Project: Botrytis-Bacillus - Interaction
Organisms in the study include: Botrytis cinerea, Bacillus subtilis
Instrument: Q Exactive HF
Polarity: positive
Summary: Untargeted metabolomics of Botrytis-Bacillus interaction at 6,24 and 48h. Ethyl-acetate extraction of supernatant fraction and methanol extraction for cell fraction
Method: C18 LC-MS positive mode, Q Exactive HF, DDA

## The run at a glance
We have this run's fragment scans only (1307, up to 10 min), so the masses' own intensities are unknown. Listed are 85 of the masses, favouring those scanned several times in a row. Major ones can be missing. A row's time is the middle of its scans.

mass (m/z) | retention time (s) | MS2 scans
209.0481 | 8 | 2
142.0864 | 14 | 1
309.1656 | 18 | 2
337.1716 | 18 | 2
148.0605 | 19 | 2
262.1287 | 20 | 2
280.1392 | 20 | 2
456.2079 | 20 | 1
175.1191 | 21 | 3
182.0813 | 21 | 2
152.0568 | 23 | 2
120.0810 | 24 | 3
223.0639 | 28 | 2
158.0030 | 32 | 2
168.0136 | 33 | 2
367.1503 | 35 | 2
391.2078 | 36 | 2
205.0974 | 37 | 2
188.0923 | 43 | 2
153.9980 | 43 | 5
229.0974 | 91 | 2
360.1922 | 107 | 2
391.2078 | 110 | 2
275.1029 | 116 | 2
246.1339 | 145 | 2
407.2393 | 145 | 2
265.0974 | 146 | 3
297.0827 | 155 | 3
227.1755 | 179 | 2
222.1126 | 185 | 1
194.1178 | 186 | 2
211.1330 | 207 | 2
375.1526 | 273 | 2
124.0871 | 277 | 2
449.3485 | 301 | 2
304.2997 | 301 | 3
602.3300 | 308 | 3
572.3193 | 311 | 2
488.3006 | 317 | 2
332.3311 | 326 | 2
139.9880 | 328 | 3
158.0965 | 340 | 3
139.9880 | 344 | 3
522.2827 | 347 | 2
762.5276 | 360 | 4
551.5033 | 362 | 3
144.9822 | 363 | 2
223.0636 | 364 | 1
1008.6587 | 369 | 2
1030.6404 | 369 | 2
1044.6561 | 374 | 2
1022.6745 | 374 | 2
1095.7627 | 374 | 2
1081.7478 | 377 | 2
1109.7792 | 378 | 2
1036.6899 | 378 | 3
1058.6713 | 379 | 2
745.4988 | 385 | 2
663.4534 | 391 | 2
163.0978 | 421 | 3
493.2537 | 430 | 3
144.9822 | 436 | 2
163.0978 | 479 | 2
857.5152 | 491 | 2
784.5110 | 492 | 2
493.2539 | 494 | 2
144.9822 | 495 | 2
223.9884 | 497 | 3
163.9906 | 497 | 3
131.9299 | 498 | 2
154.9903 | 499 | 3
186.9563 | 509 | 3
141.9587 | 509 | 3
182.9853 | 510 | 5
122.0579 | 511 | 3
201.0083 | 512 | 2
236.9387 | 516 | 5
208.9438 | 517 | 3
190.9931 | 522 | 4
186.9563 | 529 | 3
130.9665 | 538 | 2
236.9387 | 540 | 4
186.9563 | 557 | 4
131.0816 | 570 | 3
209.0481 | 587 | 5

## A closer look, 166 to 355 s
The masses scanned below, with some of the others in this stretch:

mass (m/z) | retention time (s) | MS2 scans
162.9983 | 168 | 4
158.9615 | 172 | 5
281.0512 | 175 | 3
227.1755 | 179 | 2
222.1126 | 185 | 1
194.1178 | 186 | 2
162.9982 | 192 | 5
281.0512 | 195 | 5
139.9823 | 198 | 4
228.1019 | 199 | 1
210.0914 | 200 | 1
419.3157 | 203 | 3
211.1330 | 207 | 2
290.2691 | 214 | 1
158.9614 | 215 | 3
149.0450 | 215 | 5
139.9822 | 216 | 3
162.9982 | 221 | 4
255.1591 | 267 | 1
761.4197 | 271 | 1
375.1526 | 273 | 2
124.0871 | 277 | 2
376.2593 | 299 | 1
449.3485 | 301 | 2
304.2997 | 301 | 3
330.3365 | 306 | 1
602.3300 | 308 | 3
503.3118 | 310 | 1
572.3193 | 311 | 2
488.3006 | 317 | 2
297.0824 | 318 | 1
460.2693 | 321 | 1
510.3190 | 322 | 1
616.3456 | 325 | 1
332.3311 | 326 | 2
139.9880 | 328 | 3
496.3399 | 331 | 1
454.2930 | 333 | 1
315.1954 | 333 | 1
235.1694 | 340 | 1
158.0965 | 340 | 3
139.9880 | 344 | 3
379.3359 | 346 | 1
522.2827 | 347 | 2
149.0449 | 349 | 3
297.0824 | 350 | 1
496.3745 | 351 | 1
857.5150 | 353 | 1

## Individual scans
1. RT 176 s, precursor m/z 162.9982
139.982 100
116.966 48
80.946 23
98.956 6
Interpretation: Likely inorganic or metal-containing ion.

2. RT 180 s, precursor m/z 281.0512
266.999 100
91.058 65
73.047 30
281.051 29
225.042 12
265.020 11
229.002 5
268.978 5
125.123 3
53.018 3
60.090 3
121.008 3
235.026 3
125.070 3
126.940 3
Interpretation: Likely siloxane background ion.

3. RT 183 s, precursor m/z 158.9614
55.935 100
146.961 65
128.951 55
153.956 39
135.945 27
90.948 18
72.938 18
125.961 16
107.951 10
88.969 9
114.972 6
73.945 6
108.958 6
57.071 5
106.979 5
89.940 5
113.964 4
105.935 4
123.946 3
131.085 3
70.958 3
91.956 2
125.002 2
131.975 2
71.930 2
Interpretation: Likely salt cluster ion.

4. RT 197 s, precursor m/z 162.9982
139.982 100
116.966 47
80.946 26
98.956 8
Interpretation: Likely inorganic or metal-containing ion.

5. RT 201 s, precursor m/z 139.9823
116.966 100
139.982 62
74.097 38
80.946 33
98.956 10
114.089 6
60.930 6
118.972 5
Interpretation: Likely inorganic or metal-containing ion.

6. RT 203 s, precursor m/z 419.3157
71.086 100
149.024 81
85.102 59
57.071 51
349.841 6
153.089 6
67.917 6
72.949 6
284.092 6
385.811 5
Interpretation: C26H43O4+; most likely C26H42O4 as [M+H]+. No structure assigned. Class: Benzene and substituted derivatives.
Assigned peaks: 57.071: C4H9+; 71.086: C5H11+; 85.102: C6H13+; 149.024: C8H5O3+

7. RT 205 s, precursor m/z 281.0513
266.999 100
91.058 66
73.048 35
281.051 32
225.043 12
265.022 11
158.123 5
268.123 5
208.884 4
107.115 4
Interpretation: Likely siloxane background ion.

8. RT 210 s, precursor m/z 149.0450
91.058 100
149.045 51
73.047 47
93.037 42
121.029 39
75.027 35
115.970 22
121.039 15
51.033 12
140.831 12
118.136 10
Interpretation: Tentative composition C5H9O5+. A better scan would help confirm this. Some main peaks are unassigned, so the spectrum may be mixed.

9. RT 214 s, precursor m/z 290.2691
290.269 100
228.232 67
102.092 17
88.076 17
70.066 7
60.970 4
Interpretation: Tentatively 2-[decyl-[2-(2-hydroxyethoxy)ethyl]amino]ethanol, CCCCCCCCCCN(CCO)CCOCCO or a related isomer (C16H35NO3, [M+H]+). Class: Organonitrogen compounds.
Assigned peaks: 70.066: C4H8N+; 88.076: C4H10NO+; 102.092: C5H12NO+; 228.232: C14H30NO+; 290.269: precursor

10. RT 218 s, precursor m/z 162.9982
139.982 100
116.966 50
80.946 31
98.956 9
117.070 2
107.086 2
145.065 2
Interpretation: Likely inorganic or metal-containing ion.

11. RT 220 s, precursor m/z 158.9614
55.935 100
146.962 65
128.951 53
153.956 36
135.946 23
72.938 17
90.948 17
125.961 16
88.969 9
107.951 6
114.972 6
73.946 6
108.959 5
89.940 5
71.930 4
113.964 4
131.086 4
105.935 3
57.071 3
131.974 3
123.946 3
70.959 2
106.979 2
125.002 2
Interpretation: Likely salt cluster ion.

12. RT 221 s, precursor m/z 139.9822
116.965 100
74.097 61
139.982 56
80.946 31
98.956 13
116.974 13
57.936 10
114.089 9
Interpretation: Likely inorganic or metal-containing ion.

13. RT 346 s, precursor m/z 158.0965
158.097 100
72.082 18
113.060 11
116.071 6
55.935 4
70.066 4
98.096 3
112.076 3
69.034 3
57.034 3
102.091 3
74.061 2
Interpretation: Tentative composition C11H12N+. Possibly formed in the source.

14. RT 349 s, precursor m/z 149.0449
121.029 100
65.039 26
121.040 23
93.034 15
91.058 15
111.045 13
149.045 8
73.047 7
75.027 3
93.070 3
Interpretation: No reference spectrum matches. No formula scored well. Small ions: 111.045 C6H7O2+.

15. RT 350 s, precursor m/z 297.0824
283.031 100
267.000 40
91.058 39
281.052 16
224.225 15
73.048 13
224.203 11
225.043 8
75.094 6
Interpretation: Probably not a sample metabolite as such: iron adduct ion, FeC10H25O4S+.

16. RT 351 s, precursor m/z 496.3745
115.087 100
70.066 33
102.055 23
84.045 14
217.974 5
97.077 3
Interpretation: Tentative composition C27H50N3O5+.
Assigned peaks: 70.066: C4H8N+; 84.045: C4H6NO+; 102.055: C4H8NO2+; 115.087: C5H11N2O+

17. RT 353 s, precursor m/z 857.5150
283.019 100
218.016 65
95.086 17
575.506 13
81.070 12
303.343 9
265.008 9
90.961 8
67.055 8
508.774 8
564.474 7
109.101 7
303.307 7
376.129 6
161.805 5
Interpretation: C43H79NaO13P+; most likely C43H79O13P as [M+Na]+. No structure assigned. Class: Glycerophospholipids.
Assigned peaks: 67.055: C5H7+; 81.070: C6H9+; 95.086: C7H11+; 109.101: C8H13+; 283.019: C6H13NaO9P+; 575.506: C37H67O4+

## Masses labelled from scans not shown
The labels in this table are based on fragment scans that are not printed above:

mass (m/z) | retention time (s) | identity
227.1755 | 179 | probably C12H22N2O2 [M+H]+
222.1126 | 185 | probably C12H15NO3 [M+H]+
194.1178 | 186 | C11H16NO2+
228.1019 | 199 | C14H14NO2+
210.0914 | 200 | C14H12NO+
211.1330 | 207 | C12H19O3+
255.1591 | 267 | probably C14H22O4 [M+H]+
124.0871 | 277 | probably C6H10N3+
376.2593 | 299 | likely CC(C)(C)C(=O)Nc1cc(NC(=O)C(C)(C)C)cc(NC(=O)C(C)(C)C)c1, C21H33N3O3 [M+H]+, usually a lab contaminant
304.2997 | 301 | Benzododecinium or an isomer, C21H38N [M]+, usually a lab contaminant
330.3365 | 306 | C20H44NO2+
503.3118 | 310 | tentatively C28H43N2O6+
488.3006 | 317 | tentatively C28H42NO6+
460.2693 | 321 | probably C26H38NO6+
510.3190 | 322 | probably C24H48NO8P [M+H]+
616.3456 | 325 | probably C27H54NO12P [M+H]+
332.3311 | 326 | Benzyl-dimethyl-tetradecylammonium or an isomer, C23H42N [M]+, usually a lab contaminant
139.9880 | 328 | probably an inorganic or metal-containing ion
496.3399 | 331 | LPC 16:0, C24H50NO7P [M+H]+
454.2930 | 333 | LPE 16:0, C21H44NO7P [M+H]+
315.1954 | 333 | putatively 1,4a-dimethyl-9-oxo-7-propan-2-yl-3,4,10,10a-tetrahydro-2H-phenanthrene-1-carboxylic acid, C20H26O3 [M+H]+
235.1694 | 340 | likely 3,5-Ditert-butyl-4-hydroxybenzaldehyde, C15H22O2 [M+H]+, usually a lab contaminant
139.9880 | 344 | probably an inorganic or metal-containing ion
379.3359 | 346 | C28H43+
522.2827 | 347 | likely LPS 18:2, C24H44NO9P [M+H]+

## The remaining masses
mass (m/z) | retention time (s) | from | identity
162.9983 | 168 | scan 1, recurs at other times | probably an inorganic or metal-containing ion (perhaps background, or a peak's tail)
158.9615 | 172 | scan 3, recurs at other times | probably a salt cluster ion (perhaps background, or a peak's tail)
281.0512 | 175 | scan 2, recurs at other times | probably a siloxane background ion (perhaps background, or a peak's tail)
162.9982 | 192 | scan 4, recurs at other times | probably an inorganic or metal-containing ion (perhaps background, or a peak's tail)
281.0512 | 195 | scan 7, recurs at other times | probably a siloxane background ion (perhaps background, or a peak's tail)
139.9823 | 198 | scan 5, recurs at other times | probably an inorganic or metal-containing ion (perhaps background, or a peak's tail)
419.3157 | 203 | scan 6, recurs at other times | probably C26H42O4 [M+H]+ (perhaps background, or a peak's tail)
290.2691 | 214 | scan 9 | tentatively 2-[decyl-[2-(2-hydroxyethoxy)ethyl]amino]ethanol or an isomer, C16H35NO3 [M+H]+, usually a lab contaminant
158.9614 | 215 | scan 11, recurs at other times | probably a salt cluster ion (perhaps background, or a peak's tail)
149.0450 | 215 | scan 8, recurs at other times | tentatively C5H9O5+ (the spectrum may be mixed) (perhaps background, or a peak's tail)
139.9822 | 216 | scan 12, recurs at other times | probably an inorganic or metal-containing ion (perhaps background, or a peak's tail)
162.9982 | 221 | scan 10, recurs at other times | probably an inorganic or metal-containing ion (perhaps background, or a peak's tail)
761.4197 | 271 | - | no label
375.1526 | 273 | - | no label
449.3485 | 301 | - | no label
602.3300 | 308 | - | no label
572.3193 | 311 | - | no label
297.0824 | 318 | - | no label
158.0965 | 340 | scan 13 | tentatively C11H12N+
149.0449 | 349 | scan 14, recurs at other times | no label (perhaps background, or a peak's tail)
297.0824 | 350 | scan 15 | probably an iron adduct ion
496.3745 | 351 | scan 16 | tentatively C27H50N3O5+
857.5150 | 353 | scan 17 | probably C43H79O13P [M+Na]+